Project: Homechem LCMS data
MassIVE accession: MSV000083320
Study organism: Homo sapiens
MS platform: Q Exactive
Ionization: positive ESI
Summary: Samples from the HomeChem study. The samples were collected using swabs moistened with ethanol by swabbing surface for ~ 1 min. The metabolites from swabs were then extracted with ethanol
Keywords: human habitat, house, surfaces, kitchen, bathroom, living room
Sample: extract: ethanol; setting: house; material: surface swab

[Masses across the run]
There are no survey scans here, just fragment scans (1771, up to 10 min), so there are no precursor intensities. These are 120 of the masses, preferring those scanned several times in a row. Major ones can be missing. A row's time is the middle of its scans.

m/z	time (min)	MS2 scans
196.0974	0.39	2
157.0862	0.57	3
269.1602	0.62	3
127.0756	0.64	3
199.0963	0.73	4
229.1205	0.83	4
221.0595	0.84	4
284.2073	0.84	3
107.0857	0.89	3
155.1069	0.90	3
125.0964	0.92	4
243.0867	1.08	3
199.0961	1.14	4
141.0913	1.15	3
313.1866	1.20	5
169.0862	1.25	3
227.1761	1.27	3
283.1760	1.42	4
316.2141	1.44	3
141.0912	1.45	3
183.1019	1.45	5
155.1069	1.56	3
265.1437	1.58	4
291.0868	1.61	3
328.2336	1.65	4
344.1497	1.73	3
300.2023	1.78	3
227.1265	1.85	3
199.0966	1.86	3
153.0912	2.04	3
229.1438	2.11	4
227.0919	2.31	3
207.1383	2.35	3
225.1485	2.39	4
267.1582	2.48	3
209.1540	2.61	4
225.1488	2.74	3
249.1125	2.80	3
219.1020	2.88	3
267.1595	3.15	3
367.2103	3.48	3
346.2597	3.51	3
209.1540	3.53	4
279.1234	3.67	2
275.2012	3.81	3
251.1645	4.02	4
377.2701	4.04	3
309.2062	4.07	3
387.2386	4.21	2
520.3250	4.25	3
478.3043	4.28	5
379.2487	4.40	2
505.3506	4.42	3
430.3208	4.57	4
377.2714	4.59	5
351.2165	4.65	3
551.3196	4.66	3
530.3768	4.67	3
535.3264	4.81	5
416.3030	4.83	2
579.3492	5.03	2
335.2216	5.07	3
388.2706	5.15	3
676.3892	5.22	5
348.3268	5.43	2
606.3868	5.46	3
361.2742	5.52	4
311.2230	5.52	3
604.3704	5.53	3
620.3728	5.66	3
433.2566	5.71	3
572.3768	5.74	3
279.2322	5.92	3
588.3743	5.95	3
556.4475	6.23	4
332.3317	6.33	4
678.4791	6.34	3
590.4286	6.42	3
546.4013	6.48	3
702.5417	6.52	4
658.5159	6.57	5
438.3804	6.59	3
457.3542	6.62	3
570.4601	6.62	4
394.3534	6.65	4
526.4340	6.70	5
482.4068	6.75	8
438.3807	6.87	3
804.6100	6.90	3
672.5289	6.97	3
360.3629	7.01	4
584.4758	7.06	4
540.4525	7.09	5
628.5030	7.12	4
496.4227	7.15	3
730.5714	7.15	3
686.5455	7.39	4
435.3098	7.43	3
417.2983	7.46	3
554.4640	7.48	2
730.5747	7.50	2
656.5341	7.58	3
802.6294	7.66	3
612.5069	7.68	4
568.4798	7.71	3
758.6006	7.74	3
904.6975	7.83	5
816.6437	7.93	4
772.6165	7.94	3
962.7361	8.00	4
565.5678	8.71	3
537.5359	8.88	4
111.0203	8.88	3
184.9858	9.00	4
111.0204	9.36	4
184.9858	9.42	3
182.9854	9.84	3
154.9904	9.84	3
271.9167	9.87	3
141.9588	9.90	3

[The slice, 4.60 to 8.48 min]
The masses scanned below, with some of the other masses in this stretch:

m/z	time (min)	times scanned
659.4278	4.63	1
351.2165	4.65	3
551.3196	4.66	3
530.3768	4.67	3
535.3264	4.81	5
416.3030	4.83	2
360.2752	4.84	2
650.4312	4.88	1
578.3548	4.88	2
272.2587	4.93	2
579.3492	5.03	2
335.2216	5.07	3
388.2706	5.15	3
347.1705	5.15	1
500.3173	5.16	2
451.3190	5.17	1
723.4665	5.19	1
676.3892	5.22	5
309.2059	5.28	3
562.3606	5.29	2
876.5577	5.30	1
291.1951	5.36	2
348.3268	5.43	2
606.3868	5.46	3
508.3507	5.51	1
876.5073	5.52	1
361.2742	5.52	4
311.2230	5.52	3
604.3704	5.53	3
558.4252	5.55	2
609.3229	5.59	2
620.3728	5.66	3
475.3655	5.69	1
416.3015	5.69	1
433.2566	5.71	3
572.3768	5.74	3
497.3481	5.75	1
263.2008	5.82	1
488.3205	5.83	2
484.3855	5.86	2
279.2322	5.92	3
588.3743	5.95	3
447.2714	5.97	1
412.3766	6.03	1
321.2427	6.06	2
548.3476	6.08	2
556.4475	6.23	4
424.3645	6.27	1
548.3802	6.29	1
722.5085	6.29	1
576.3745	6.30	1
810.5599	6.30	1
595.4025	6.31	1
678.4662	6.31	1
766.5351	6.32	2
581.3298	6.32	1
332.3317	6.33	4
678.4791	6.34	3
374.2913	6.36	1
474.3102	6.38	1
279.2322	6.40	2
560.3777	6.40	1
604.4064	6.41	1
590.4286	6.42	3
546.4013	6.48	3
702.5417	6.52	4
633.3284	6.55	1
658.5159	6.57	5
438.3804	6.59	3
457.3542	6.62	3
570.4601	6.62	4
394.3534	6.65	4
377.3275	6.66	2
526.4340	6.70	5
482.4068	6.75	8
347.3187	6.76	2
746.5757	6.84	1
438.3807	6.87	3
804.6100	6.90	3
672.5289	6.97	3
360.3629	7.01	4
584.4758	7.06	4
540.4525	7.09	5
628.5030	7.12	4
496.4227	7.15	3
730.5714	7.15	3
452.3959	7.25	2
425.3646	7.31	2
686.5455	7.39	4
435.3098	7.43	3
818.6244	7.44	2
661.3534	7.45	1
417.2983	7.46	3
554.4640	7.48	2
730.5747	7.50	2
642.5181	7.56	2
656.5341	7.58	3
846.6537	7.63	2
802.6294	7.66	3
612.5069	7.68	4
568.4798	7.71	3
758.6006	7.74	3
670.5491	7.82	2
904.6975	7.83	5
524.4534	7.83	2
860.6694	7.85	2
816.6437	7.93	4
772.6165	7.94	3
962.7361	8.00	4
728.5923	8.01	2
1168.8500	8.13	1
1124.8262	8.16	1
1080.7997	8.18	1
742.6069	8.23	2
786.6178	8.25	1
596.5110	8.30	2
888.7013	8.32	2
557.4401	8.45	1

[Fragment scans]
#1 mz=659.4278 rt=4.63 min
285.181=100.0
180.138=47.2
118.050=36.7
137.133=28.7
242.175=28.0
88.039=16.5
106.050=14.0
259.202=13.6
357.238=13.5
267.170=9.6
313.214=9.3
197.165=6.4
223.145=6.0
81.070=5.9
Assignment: By mass alone: 137.133 C10H17+, 118.050 C4H8NO3+, 106.050 C3H8NO3+, 88.039 C3H6NO2+, 81.070 C6H9+. Tentative formulas, best first: C37H59N2O8+, score 0.45.

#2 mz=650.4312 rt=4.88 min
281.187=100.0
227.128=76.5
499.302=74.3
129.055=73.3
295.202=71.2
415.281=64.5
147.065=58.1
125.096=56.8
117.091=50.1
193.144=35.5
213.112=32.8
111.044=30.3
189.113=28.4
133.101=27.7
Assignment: By mass alone: 147.065 C6H11O4+, 133.101 C10H13+, 129.055 C6H9O3+, 125.096 C8H13O+, 117.091 C6H13O2+, 111.044 C6H7O2+.

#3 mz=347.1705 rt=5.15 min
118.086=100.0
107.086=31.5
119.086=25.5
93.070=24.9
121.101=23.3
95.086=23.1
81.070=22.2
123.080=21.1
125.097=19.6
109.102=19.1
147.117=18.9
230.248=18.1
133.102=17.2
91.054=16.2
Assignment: By mass alone: 147.117 C11H15+, 133.102 C10H13+, 125.097 C8H13O+, 121.101 C9H13+, 119.086 C9H11+, 118.086 C5H12NO2+, 109.102 C8H13+, 107.086 C8H11+, 95.086 C7H11+, 93.070 C7H9+, 91.054 C7H7+, 81.070 C6H9+.

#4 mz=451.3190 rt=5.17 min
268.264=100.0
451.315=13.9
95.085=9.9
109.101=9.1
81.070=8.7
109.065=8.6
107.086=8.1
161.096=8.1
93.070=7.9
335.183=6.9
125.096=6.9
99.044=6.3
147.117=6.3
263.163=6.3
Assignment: By mass alone: 147.117 C11H15+, 125.096 C8H13O+, 109.101 C8H13+, 109.065 C7H9O+, 107.086 C8H11+, 99.044 C5H7O2+, 95.085 C7H11+, 93.070 C7H9+, 81.070 C6H9+. Tentative formulas, best first: C25H43N2O5+, score 0.14.

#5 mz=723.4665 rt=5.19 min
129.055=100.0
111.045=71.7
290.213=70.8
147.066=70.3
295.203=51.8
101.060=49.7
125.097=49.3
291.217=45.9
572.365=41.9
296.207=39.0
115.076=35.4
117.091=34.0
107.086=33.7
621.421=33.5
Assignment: By mass alone: 129.055 C6H9O3+, 125.097 C8H13O+, 117.091 C6H13O2+, 115.076 C6H11O2+, 111.045 C6H7O2+, 107.086 C8H11+, 101.060 C5H9O2+.

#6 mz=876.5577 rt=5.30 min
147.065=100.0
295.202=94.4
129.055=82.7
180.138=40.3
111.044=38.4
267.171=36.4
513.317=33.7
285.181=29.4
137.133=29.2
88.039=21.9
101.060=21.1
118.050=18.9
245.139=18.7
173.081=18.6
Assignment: By mass alone: 137.133 C10H17+, 129.055 C6H9O3+, 118.050 C4H8NO3+, 111.044 C6H7O2+, 101.060 C5H9O2+, 88.039 C3H6NO2+.

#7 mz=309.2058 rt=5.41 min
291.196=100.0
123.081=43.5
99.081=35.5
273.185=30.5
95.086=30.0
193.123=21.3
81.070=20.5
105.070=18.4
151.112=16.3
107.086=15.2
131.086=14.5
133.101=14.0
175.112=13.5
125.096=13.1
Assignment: A weak lead: FA 18:4;O2, C18H28O4, [M+H]+. (p = 0.65).
Assigned peaks: 81.070: C6H9+ | 95.086: C7H11+ | 99.081: C6H11O+ | 105.070: C8H9+ | 107.086: C8H11+ | 123.081: C8H11O+ | 125.096: C8H13O+ | 131.086: C10H11+ | 133.101: C10H13+ | 151.112: C10H15O+ | 175.112: C12H15O+ | 193.123: C12H17O2+ | 273.185: C18H25O2+ (2 H2O lost) | 291.196: C18H27O3+ (H2O lost)

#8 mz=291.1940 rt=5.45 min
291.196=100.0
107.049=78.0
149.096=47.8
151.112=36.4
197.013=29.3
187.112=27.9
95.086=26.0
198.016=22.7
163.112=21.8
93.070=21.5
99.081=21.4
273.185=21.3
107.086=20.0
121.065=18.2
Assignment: Comes out with scan 7, and together they fit one molecule, C18H28O4, as [M+H]+ there and [M+H-H2O]+ here. Without that clue: By mass alone: 163.112 C11H15O+, 151.112 C10H15O+, 149.096 C10H13O+, 121.065 C8H9O+, 107.086 C8H11+, 107.049 C7H7O+, 99.081 C6H11O+, 95.086 C7H11+, 93.070 C7H9+.

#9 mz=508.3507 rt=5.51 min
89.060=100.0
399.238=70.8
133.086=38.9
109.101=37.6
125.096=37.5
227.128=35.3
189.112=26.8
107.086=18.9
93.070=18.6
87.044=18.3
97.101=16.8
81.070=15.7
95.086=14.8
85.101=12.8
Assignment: By mass alone: 133.086 C6H13O3+, 125.096 C8H13O+, 109.101 C8H13+, 107.086 C8H11+, 97.101 C7H13+, 95.086 C7H11+, 93.070 C7H9+, 89.060 C4H9O2+, 87.044 C4H7O2+, 85.101 C6H13+, 81.070 C6H9+. Tentative formulas, best first: C25H50NO9+, score 0.17.

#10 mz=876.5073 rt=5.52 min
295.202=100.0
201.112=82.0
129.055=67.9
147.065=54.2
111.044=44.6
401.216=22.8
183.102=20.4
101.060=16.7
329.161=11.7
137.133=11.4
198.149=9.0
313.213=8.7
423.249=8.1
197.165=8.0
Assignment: By mass alone: 147.065 C6H11O4+, 137.133 C10H17+, 129.055 C6H9O3+, 111.044 C6H7O2+, 101.060 C5H9O2+.

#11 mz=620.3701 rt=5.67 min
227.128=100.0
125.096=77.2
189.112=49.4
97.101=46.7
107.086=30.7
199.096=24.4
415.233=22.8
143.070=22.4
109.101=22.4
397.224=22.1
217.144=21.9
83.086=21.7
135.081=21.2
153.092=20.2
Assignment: By mass alone: 153.092 C9H13O2+, 143.070 C7H11O3+, 135.081 C9H11O+, 125.096 C8H13O+, 109.101 C8H13+, 107.086 C8H11+, 97.101 C7H13+, 83.086 C6H11+. Tentative formulas, best first: C36H50N3O6+, score 0.27.

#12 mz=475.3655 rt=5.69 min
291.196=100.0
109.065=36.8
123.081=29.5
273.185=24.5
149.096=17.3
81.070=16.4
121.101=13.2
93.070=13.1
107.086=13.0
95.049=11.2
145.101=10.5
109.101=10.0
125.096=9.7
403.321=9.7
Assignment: By mass alone: 149.096 C10H13O+, 145.101 C11H13+, 125.096 C8H13O+, 123.081 C8H11O+, 121.101 C9H13+, 109.101 C8H13+, 109.065 C7H9O+, 107.086 C8H11+, 95.049 C6H7O+, 93.070 C7H9+, 81.070 C6H9+. Tentative formulas, best first: C27H47N4O3+, score 0.42.

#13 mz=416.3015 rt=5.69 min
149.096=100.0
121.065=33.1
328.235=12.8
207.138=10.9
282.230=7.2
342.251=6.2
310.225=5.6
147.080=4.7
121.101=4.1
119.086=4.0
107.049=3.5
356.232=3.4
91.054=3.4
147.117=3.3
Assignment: Likely formula C22H38O6 ([M+NH4]+, ion C22H42NO6+). A better scan would help confirm this. (p = 0.77).
Assigned peaks: 121.065: C8H9O+ | 121.101: C9H13+ | 147.080: C10H11O+ | 149.096: C10H13O+ | 207.138: C13H19O2+

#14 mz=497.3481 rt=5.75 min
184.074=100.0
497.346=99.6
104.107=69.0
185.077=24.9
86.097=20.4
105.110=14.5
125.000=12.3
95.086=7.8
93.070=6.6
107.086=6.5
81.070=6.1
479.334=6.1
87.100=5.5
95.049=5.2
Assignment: By mass alone: 107.086 C8H11+, 104.107 C5H14NO+, 95.086 C7H11+, 95.049 C6H7O+, 93.070 C7H9+, 86.097 C5H12N+, 81.070 C6H9+.

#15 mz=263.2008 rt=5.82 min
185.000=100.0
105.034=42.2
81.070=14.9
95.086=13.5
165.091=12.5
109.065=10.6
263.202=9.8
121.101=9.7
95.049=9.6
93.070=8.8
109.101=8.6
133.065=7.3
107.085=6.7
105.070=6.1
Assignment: Composition C17H27O2+; not identified further.

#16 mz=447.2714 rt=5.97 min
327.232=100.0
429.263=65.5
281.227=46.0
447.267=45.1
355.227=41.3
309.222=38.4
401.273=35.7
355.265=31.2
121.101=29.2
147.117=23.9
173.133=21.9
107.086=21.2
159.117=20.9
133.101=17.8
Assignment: By mass alone: 173.133 C13H17+, 159.117 C12H15+, 147.117 C11H15+, 133.101 C10H13+, 121.101 C9H13+, 107.086 C8H11+. Tentative formulas, best first: C24H40NaO6+, score 0.46.

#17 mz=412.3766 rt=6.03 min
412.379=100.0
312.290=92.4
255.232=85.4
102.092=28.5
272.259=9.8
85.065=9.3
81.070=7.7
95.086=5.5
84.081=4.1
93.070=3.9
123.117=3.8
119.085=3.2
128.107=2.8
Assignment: By mass alone: 102.092 C5H12NO+, 95.086 C7H11+, 85.065 C5H9O+, 81.070 C6H9+.

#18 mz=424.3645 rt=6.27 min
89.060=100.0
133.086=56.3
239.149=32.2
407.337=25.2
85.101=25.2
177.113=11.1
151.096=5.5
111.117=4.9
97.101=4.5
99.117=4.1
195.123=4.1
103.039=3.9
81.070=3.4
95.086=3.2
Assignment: [M+NH4]+ of C22H46O6; probably Laureth-5, CCCCCCCCCCCCOCCOCCOCCOCCOCCO or a near isomer. (p = 0.81). Class: Organooxygen compounds.
Assigned peaks: 85.101: C6H13+ | 97.101: C7H13+ | 99.117: C7H15+ | 111.117: C8H15+ | 151.096: C6H15O4+ | 195.123: C8H19O5+ | 239.149: C10H23O6+ | 407.337: C22H47O6+ (NH3 lost)

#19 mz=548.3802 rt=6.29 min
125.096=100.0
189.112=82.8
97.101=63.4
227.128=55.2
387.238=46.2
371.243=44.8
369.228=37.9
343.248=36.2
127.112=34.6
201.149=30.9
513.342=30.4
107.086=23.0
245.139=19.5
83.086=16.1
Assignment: Best ion formula, uncertain: C28H54NO9+.
Assigned peaks: 83.086: C6H11+ | 97.101: C7H13+ | 107.086: C8H11+ | 125.096: C8H13O+ | 127.112: C8H15O+ | 189.112: C9H17O4+ | 201.149: C11H21O3+ | 227.128: C12H19O4+ | 245.139: C12H21O5+ | 343.248: C19H35O5+ | 371.243: C20H35O6+ | 387.238: C20H35O7+ | 513.342: C28H49O8+ (H2O + NH3 lost)

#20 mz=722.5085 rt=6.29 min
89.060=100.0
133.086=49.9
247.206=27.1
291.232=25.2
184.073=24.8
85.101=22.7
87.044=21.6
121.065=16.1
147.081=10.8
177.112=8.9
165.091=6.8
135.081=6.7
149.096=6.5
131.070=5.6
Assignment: Likely formula C37H68O12 ([M+NH4]+, ion C37H72NO12+). (p = 0.76).
Chance of each structure for C37H68O12 [M+NH4]+: 0.26 CCCCCCCCCc1ccc(OCCOCCOCCOCCOCCOCCOCCOCCOCCOCCOCCO)cc1 | 0.08 CCCCCCC(C)(C)c1ccc(OCCOCCOCCOCCOCCOCCOCCOCCOCCOCCOCCO)cc1 | 0.66 something else
Assigned peaks: 85.101: C6H13+ | 87.044: C4H7O2+ | 89.060: C4H9O2+ | 121.065: C8H9O+ | 131.070: C6H11O3+ | 133.086: C6H13O3+ | 135.081: C9H11O+ | 147.081: C10H11O+ | 149.096: C10H13O+ | 165.091: C10H13O2+ | 177.112: C8H17O4+ | 247.206: C17H27O+ | 291.232: C19H31O2+

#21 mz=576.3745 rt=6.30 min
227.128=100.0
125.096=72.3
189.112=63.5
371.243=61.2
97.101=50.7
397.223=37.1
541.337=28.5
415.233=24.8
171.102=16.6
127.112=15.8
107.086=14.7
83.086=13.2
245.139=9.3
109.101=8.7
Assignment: Best ion formula, uncertain: C29H54NO10+.
Assigned peaks: 83.086: C6H11+ | 97.101: C7H13+ | 107.086: C8H11+ | 109.101: C8H13+ | 125.096: C8H13O+ | 127.112: C8H15O+ | 171.102: C9H15O3+ | 189.112: C9H17O4+ | 227.128: C12H19O4+ | 245.139: C12H21O5+ | 371.243: C20H35O6+ | 415.233: C21H35O8+ | 541.337: C29H49O9+ (H2O + NH3 lost)

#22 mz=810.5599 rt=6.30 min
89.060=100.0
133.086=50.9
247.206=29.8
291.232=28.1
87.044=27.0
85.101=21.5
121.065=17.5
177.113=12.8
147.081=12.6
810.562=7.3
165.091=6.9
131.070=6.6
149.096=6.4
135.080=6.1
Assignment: Tentatively CCCCCCCCCc1ccc(OCCOCCOCCOCCOCCOCCOCCOCCOCCOCCOCCOCCOCCO)cc1 or a related isomer (C41H76O14, [M+NH4]+). (p = 0.52).
Chance of each structure for C41H76O14 [M+NH4]+: 0.23 CCCCCCCCCc1ccc(OCCOCCOCCOCCOCCOCCOCCOCCOCCOCCOCCOCCOCCO)cc1 | 0.05 CCCCCCC(C)(C)c1ccc(OCCOCCOCCOCCOCCOCCOCCOCCOCCOCCOCCOCCOCCO)cc1 | 0.05 CCC(C)CCC(CC)c1ccc(OCCOCCOCCOCCOCCOCCOCCOCCOCCOCCOCCOCCOCCO)cc1 | 0.03 CCCCCC(C)(CC)c1ccc(OCCOCCOCCOCCOCCOCCOCCOCCOCCOCCOCCOCCOCCO)cc1 | 0.64 something else
Assigned peaks: 85.101: C6H13+ | 87.044: C4H7O2+ | 89.060: C4H9O2+ | 121.065: C8H9O+ | 131.070: C6H11O3+ | 133.086: C6H13O3+ | 135.080: C9H11O+ | 147.081: C10H11O+ | 149.096: C10H13O+ | 165.091: C10H13O2+ | 177.113: C8H17O4+ | 247.206: C17H27O+ | 291.232: C19H31O2+ | 810.562: precursor

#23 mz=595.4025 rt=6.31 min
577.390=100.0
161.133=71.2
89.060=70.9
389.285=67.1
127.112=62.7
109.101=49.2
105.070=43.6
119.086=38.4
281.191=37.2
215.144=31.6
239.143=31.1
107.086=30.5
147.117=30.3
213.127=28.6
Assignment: Losses from the precursor: H2O to 577.390. By mass alone: 161.133 C12H17+, 147.117 C11H15+, 127.112 C8H15O+, 119.086 C9H11+, 109.101 C8H13+, 107.086 C8H11+, 105.070 C8H9+, 89.060 C4H9O2+.

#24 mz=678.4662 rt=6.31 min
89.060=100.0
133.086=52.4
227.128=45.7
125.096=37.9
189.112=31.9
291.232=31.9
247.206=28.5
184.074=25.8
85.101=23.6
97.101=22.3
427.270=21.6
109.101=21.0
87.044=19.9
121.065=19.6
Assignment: By mass alone: 133.086 C6H13O3+, 125.096 C8H13O+, 121.065 C8H9O+, 109.101 C8H13+, 97.101 C7H13+, 89.060 C4H9O2+, 87.044 C4H7O2+, 85.101 C6H13+.

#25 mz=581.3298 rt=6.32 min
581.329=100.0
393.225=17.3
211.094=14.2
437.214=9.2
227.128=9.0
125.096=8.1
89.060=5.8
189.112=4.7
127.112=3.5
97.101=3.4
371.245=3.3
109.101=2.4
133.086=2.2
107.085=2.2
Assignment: Best ion formula, uncertain: C29H50NaO10+.
Assigned peaks: 89.060: C4H9O2+ | 97.101: C7H13+ | 107.085: C8H11+ | 109.101: C8H13+ | 125.096: C8H13O+ | 127.112: C8H15O+ | 133.086: C6H13O3+ | 189.112: C9H17O4+ | 211.094: C9H16NaO4+ | 227.128: C12H19O4+ | 371.245: C20H35O6+ | 393.225: C20H34NaO6+ | 437.214: C21H34NaO8+ | 581.329: precursor

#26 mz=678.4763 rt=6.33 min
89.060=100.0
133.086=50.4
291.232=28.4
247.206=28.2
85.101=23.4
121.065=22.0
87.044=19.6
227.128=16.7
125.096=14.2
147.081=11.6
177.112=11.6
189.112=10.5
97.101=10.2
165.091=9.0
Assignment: Tentatively CCCCCCCCCc1ccc(OCCOCCOCCOCCOCCOCCOCCOCCOCCOCCO)cc1 or a related isomer (C35H64O11, [M+NH4]+). (p = 0.52).
Chance of each structure for C35H64O11 [M+NH4]+: 0.17 CCCCCCCCCc1ccc(OCCOCCOCCOCCOCCOCCOCCOCCOCCOCCO)cc1 | 0.14 CCCCCCC(C)(C)c1ccc(OCCOCCOCCOCCOCCOCCOCCOCCOCCOCCO)cc1 | 0.06 CC(C)CC(C)CC(C)c1ccc(OCCOCCOCCOCCOCCOCCOCCOCCOCCOCCO)cc1 | 0.63 something else
Assigned peaks: 85.101: C6H13+ | 87.044: C4H7O2+ | 89.060: C4H9O2+ | 97.101: C7H13+ | 121.065: C8H9O+ | 125.096: C8H13O+ | 133.086: C6H13O3+ | 147.081: C10H11O+ | 165.091: C10H13O2+ | 177.112: C8H17O4+ | 189.112: C9H17O4+ | 227.128: C12H19O4+ | 247.206: C17H27O+ | 291.232: C19H31O2+

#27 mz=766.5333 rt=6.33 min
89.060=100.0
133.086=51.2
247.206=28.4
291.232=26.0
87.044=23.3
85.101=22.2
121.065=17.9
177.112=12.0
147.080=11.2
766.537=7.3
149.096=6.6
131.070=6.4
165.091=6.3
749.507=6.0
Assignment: Tentatively CCCCCCCCCc1ccc(OCCOCCOCCOCCOCCOCCOCCOCCOCCOCCOCCOCCO)cc1 or a related isomer (C39H72O13, [M+NH4]+). (p = 0.52).
Chance of each structure for C39H72O13 [M+NH4]+: 0.33 CCCCCCCCCc1ccc(OCCOCCOCCOCCOCCOCCOCCOCCOCCOCCOCCOCCO)cc1 | 0.04 CCCCCCC(C)(C)c1ccc(OCCOCCOCCOCCOCCOCCOCCOCCOCCOCCOCCOCCO)cc1 | 0.63 something else
Assigned peaks: 85.101: C6H13+ | 87.044: C4H7O2+ | 89.060: C4H9O2+ | 121.065: C8H9O+ | 131.070: C6H11O3+ | 133.086: C6H13O3+ | 147.080: C10H11O+ | 149.096: C10H13O+ | 165.091: C10H13O2+ | 177.112: C8H17O4+ | 247.206: C17H27O+ | 291.232: C19H31O2+ | 749.507: C39H73O13+ (NH3 lost) | 766.537: precursor

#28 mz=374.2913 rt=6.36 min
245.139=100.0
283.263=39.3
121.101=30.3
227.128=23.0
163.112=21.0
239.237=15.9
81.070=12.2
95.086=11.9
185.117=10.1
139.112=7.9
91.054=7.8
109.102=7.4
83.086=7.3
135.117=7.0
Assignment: Likely formula C20H36O5 ([M+NH4]+, ion C20H40NO5+). (p = 0.81).
Assigned peaks: 81.070: C6H9+ | 83.086: C6H11+ | 91.054: C7H7+ | 95.086: C7H11+ | 109.102: C8H13+ | 121.101: C9H13+ | 135.117: C10H15+ | 139.112: C9H15O+ | 163.112: C11H15O+ | 185.117: C10H17O3+ | 239.237: C16H31O+ | 245.139: C12H21O5+ | 283.263: C18H35O2+ (C2H5NO3 lost)

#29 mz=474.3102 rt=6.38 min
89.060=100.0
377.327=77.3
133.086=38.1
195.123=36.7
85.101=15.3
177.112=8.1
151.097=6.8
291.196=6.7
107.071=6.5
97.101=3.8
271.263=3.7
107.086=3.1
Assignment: Tentatively CCCCCCCCCCCCCOCCOCCOCCOCCOS(=O)(=O)O or a related isomer (C21H44O8S, [M+NH4]+). (p = 0.63).
Assigned peaks: 85.101: C6H13+ | 89.060: C4H9O2+ | 107.071: C4H11O3+ | 133.086: C6H13O3+ | 151.097: C6H15O4+ | 177.112: C8H17O4+ | 195.123: C8H19O5+ | 377.327: C21H45O5+ (H3NO3S lost)

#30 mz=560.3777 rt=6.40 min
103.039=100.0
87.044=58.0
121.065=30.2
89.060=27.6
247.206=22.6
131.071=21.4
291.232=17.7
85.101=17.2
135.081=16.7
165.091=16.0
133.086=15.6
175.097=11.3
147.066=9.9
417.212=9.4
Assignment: Best ion formula, uncertain: C29H54NO9+. A better scan would help confirm this. (p = 0.70).
Chance of each structure for C29H50O9 [M+NH4]+: 0.22 CCCCCCCCCc1ccc(OCCOCCOCCOCCOCCOCCOCC(=O)O)cc1 | 0.05 CCC(C)CCC(CC)c1ccc(OCCOCCOCCOCCOCCOCCOCC(=O)O)cc1 | 0.73 something else
Assigned peaks: 85.101: C6H13+ | 87.044: C4H7O2+ | 89.060: C4H9O2+ | 103.039: C4H7O3+ | 121.065: C8H9O+ | 131.071: C6H11O3+ | 133.086: C6H13O3+ | 135.081: C9H11O+ | 147.066: C6H11O4+ | 165.091: C10H13O2+ | 175.097: C8H15O4+ | 247.206: C17H27O+ | 291.232: C19H31O2+ | 417.212: C20H33O9+

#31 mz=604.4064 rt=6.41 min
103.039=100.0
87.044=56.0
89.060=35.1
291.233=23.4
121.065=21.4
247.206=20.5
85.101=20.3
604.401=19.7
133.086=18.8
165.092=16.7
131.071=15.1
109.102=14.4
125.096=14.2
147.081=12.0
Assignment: Tentatively CCCCCCCCCc1ccc(OCCOCCOCCOCCOCCOCCOCCOCC(=O)O)cc1 or a related isomer (C31H54O10, [M+NH4]+). (p = 0.52). Class: Phenol ethers.
Chance of each structure for C31H54O10 [M+NH4]+: 0.39 CCCCCCCCCc1ccc(OCCOCCOCCOCCOCCOCCOCCOCC(=O)O)cc1 | 0.05 CCC(C)CCC(CC)c1ccc(OCCOCCOCCOCCOCCOCCOCCOCC(=O)O)cc1 | 0.03 CCCCCCC(C)(C)c1ccc(OCCOCCOCCOCCOCCOCCOCCOCC(=O)O)cc1 (in silico) | 0.53 something else
Assigned peaks: 85.101: C6H13+ | 87.044: C4H7O2+ | 89.060: C4H9O2+ | 103.039: C4H7O3+ | 109.102: C8H13+ | 121.065: C8H9O+ | 125.096: C8H13O+ | 131.071: C6H11O3+ | 133.086: C6H13O3+ | 147.081: C10H11O+ | 165.092: C10H13O2+ | 247.206: C17H27O+ | 291.233: C19H31O2+ | 604.401: precursor

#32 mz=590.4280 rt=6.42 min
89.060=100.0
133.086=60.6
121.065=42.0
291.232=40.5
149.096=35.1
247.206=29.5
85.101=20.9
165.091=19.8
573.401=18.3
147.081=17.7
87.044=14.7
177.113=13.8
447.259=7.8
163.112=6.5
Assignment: Tentatively CCCCCCCCCc1ccc(OCCOCCOCCOCCOCCOCCOCCOCCO)cc1 or a related isomer (C31H56O9, [M+NH4]+). (p = 0.52). Class: Phenol ethers.
Chance of each structure for C31H56O9 [M+NH4]+: 0.30 CCCCCCCCCc1ccc(OCCOCCOCCOCCOCCOCCOCCOCCO)cc1 | 0.20 CCCCCCC(C)(C)c1ccc(OCCOCCOCCOCCOCCOCCOCCOCCO)cc1 | 0.50 something else
Assigned peaks: 85.101: C6H13+ | 87.044: C4H7O2+ | 121.065: C8H9O+ | 147.081: C10H11O+ | 149.096: C10H13O+ | 163.112: C11H15O+ | 165.091: C10H13O2+ | 247.206: C17H27O+ | 291.232: C19H31O2+ | 447.259: C22H39O9+ | 573.401: C31H57O9+ (NH3 lost)

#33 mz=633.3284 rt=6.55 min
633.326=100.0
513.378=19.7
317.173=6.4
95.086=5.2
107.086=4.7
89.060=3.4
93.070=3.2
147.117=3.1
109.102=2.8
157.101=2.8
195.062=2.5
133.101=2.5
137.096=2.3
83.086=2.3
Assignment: Best ion formula, uncertain: C34H49O11+. (p = 0.50).
Assigned peaks: 83.086: C6H11+ | 89.060: C4H9O2+ | 93.070: C7H9+ | 95.086: C7H11+ | 107.086: C8H11+ | 109.102: C8H13+ | 133.101: C10H13+ | 137.096: C9H13O+ | 147.117: C11H15+ | 157.101: C12H13+ | 633.326: precursor

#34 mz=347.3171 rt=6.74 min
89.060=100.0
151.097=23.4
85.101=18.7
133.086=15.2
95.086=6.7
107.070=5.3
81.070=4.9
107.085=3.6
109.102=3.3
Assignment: Composition C20H43O4+; not identified further. (p = 1.00). Class: Organooxygen compounds.
Assigned peaks: 81.070: C6H9+ | 85.101: C6H13+ | 95.086: C7H11+ | 107.070: C4H11O3+ | 151.097: C6H15O4+

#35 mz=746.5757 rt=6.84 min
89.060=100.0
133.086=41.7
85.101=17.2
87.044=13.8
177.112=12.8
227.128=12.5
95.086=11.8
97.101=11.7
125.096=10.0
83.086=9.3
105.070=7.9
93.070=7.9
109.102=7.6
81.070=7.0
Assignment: By mass alone: 133.086 C6H13O3+, 125.096 C8H13O+, 109.102 C8H13+, 105.070 C8H9+, 97.101 C7H13+, 95.086 C7H11+, 93.070 C7H9+, 89.060 C4H9O2+, 87.044 C4H7O2+, 85.101 C6H13+, 83.086 C6H11+, 81.070 C6H9+.

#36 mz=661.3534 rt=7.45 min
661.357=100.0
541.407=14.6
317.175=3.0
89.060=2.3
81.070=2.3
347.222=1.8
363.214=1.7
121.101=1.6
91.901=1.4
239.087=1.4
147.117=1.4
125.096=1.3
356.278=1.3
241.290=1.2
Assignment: By mass alone: 147.117 C11H15+, 125.096 C8H13O+, 121.101 C9H13+, 89.060 C4H9O2+, 81.070 C6H9+.

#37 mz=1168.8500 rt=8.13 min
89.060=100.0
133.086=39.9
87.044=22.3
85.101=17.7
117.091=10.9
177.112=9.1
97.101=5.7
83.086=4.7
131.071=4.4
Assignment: Tentatively CCCCCCCCCCCCCCCCCCOCCOCCOCCOCCOCCOCCOCCOCCOCCOCCOCCOCCOCCOCCOCCOCCOCCOCCOCCOCCO or a related isomer (C58H118O21, [M+NH4]+). (p = 0.53).
Assigned peaks: 83.086: C6H11+ | 85.101: C6H13+ | 87.044: C4H7O2+ | 89.060: C4H9O2+ | 97.101: C7H13+ | 117.091: C6H13O2+ | 131.071: C6H11O3+ | 133.086: C6H13O3+ | 177.112: C8H17O4+

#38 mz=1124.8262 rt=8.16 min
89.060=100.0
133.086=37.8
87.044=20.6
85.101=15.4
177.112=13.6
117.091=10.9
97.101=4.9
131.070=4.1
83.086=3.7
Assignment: Tentatively CCCCCCCCCCCCCCCCCCOCCOCCOCCOCCOCCOCCOCCOCCOCCOCCOCCOCCOCCOCCOCCOCCOCCOCCOCCO or a related isomer (C56H114O20, [M+NH4]+). (p = 0.51).
Chance of each structure for C56H114O20 [M+NH4]+: 0.41 CCCCCCCCCCCCCCCCCCOCCOCCOCCOCCOCCOCCOCCOCCOCCOCCOCCOCCOCCOCCOCCOCCOCCOCCOCCO | 0.59 something else
Assigned peaks: 85.101: C6H13+ | 87.044: C4H7O2+ | 89.060: C4H9O2+ | 97.101: C7H13+ | 117.091: C6H13O2+ | 131.070: C6H11O3+ | 133.086: C6H13O3+ | 177.112: C8H17O4+

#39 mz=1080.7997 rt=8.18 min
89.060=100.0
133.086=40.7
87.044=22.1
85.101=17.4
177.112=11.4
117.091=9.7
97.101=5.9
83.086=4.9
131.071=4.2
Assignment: Tentatively CCCCCCCCCCCCCCCCCCOCCOCCOCCOCCOCCOCCOCCOCCOCCOCCOCCOCCOCCOCCOCCOCCOCCOCCO or a related isomer (C54H110O19, [M+NH4]+). (p = 0.52). Class: Organooxygen compounds.
Chance of each structure for C54H110O19 [M+NH4]+: 0.46 CCCCCCCCCCCCCCCCCCOCCOCCOCCOCCOCCOCCOCCOCCOCCOCCOCCOCCOCCOCCOCCOCCOCCOCCO | 0.54 something else
Assigned peaks: 83.086: C6H11+ | 85.101: C6H13+ | 87.044: C4H7O2+ | 89.060: C4H9O2+ | 97.101: C7H13+ | 117.091: C6H13O2+ | 131.071: C6H11O3+ | 133.086: C6H13O3+ | 177.112: C8H17O4+

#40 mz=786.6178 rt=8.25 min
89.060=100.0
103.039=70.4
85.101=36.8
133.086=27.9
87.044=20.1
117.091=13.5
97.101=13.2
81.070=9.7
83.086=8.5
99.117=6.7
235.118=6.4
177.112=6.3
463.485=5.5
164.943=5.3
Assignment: By mass alone: 133.086 C6H13O3+, 117.091 C6H13O2+, 103.039 C4H7O3+, 99.117 C7H15+, 97.101 C7H13+, 89.060 C4H9O2+, 87.044 C4H7O2+, 85.101 C6H13+, 83.086 C6H11+, 81.070 C6H9+.

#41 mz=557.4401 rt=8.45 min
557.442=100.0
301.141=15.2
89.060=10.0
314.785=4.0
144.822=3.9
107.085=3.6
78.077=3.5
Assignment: Composition C30H62NaO7+; not identified further. This ion alone may not settle the call.

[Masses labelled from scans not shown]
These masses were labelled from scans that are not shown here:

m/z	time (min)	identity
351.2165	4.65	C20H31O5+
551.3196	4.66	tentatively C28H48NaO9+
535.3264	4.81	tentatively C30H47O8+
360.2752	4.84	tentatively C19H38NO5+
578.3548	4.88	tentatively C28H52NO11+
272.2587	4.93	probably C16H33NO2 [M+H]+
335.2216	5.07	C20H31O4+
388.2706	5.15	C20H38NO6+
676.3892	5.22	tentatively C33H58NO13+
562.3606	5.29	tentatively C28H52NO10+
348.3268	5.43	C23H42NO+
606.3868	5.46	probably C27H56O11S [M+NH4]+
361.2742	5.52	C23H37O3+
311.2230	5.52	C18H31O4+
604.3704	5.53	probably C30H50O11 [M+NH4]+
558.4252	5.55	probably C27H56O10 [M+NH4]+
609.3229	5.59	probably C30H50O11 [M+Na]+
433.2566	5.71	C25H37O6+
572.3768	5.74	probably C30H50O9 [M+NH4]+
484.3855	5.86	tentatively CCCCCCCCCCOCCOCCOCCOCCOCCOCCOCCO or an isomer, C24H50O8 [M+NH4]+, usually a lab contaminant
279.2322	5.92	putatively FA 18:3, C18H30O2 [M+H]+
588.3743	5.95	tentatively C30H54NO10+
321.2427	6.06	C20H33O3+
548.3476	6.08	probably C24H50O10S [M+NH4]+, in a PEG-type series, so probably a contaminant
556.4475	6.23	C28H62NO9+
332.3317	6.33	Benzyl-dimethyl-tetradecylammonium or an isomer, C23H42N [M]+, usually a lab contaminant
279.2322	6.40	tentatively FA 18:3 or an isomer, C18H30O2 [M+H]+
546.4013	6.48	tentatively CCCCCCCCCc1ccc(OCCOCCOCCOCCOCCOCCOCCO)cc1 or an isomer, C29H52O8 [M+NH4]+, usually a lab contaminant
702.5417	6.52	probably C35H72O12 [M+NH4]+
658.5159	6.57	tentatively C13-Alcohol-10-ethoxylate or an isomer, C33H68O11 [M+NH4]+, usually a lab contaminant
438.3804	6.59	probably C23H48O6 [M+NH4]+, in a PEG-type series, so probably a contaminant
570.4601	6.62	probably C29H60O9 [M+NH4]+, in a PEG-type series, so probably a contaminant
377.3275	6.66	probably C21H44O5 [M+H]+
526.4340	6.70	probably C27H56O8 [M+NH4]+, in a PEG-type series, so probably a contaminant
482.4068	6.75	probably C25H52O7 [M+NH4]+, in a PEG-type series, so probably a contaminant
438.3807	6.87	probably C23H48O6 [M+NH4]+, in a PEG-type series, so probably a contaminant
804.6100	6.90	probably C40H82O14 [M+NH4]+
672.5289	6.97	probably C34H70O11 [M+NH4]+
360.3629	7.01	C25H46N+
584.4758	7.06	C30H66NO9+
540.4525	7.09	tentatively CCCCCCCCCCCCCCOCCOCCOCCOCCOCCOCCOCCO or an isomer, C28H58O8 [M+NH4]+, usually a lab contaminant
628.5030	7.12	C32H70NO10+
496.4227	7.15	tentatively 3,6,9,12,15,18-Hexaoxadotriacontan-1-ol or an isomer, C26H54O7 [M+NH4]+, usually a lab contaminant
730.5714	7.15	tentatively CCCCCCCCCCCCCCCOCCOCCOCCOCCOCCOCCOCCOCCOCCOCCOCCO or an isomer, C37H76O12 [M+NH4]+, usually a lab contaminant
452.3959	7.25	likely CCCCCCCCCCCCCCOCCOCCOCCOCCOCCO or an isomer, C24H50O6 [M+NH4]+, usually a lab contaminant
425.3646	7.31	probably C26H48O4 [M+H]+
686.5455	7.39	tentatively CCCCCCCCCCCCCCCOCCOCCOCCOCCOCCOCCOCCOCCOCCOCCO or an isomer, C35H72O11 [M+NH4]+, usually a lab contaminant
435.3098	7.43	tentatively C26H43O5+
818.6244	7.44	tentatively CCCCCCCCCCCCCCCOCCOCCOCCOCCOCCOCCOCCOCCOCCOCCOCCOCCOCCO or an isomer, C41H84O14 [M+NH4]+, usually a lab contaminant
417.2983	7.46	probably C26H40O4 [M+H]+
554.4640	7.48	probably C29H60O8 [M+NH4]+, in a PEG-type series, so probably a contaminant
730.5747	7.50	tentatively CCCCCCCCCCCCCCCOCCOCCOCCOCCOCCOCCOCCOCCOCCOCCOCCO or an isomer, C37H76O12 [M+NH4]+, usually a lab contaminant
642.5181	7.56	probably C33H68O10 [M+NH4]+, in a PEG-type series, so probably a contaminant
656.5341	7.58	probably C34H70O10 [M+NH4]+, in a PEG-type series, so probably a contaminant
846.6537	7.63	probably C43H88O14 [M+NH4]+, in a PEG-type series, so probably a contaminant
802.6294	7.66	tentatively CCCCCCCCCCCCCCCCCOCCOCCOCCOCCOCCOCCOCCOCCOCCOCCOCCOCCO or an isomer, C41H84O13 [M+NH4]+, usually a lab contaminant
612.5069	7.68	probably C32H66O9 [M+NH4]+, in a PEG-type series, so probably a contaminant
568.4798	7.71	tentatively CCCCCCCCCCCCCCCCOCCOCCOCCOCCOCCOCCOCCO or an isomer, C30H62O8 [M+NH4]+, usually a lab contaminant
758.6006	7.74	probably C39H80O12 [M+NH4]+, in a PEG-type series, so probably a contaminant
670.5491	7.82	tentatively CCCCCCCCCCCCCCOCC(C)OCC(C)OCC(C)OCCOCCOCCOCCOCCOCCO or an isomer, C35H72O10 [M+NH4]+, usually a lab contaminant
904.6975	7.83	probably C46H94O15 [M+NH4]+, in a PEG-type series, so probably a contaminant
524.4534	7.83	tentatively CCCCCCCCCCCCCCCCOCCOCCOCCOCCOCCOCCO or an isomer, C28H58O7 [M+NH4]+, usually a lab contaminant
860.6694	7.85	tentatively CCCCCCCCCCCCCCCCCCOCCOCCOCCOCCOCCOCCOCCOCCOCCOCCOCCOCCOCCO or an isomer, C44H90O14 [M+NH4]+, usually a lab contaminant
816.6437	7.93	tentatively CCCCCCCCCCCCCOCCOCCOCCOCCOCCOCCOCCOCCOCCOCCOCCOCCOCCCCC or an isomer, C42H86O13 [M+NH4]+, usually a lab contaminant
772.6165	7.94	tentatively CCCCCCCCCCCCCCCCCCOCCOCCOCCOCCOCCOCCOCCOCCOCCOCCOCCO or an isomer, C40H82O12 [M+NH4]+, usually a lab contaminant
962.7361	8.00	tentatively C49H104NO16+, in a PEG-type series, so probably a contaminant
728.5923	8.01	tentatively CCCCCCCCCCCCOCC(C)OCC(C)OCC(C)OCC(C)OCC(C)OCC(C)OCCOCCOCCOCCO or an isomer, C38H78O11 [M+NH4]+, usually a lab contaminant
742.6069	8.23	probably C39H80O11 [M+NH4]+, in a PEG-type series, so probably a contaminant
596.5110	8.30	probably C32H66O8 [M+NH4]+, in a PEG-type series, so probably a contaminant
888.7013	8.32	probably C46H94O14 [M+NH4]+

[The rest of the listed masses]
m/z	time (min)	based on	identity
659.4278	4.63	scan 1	no label
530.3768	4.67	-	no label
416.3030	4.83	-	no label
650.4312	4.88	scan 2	no label
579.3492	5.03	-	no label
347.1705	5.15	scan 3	no label
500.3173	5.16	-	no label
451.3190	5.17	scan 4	no label
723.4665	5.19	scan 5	no label
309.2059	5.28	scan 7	tentatively FA 18:4;O2, C18H28O4 [M+H]+
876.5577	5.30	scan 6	no label
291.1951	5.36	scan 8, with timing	probably [M+H-H2O]+ of the molecule that gives 309.2059 (tentatively FA 18:4;O2)
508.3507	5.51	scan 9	no label
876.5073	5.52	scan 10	no label
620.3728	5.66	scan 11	no label
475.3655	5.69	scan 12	no label
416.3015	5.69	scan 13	probably C22H38O6 [M+NH4]+
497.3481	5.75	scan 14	no label
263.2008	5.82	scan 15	probably C17H27O2+
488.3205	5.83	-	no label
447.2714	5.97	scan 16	no label
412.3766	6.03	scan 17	no label
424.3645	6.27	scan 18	likely Laureth-5 or an isomer, C22H46O6 [M+NH4]+, usually a lab contaminant
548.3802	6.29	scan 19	tentatively C28H54NO9+
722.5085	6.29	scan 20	probably C37H68O12 [M+NH4]+
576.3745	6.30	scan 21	tentatively C29H54NO10+
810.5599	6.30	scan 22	tentatively CCCCCCCCCc1ccc(OCCOCCOCCOCCOCCOCCOCCOCCOCCOCCOCCOCCOCCO)cc1 or an isomer, C41H76O14 [M+NH4]+, usually a lab contaminant
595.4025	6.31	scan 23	no label
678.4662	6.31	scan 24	no label
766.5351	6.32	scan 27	tentatively CCCCCCCCCc1ccc(OCCOCCOCCOCCOCCOCCOCCOCCOCCOCCOCCOCCO)cc1 or an isomer, C39H72O13 [M+NH4]+, usually a lab contaminant
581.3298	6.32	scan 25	tentatively C29H50NaO10+
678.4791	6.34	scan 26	tentatively CCCCCCCCCc1ccc(OCCOCCOCCOCCOCCOCCOCCOCCOCCOCCO)cc1 or an isomer, C35H64O11 [M+NH4]+, usually a lab contaminant
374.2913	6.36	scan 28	probably C20H36O5 [M+NH4]+
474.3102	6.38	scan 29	tentatively CCCCCCCCCCCCCOCCOCCOCCOCCOS(=O)(=O)O or an isomer, C21H44O8S [M+NH4]+, usually a lab contaminant
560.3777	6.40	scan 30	tentatively C29H54NO9+
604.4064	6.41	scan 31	tentatively CCCCCCCCCc1ccc(OCCOCCOCCOCCOCCOCCOCCOCC(=O)O)cc1 or an isomer, C31H54O10 [M+NH4]+, usually a lab contaminant
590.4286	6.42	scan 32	tentatively CCCCCCCCCc1ccc(OCCOCCOCCOCCOCCOCCOCCOCCO)cc1 or an isomer, C31H56O9 [M+NH4]+, usually a lab contaminant
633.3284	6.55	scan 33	tentatively C34H49O11+
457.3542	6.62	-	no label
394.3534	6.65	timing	probably [M+NH4]+ of the molecule that gives 377.3275 (C21H44O5)
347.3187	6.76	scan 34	C20H43O4+
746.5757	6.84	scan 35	no label
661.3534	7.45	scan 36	no label
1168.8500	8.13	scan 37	tentatively CCCCCCCCCCCCCCCCCCOCCOCCOCCOCCOCCOCCOCCOCCOCCOCCOCCOCCOCCOCCOCCOCCOCCOCCOCCOCCO or an isomer, C58H118O21 [M+NH4]+, usually a lab contaminant
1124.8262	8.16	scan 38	tentatively CCCCCCCCCCCCCCCCCCOCCOCCOCCOCCOCCOCCOCCOCCOCCOCCOCCOCCOCCOCCOCCOCCOCCOCCOCCO or an isomer, C56H114O20 [M+NH4]+, usually a lab contaminant
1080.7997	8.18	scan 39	tentatively CCCCCCCCCCCCCCCCCCOCCOCCOCCOCCOCCOCCOCCOCCOCCOCCOCCOCCOCCOCCOCCOCCOCCOCCO or an isomer, C54H110O19 [M+NH4]+, usually a lab contaminant
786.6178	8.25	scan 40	no label
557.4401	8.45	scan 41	probably C30H62NaO7+

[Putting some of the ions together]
- At 5.28 min, 2 masses probably come from one molecule, tentatively FA 18:4;O2 (C18H28O4): 309.2059 [M+H]+ and 291.1951 [M+H-H2O]+.
- At 6.66 min, 2 masses probably come from one molecule, C21H44O5: 377.3275 [M+H]+ and 394.3534 [M+NH4]+.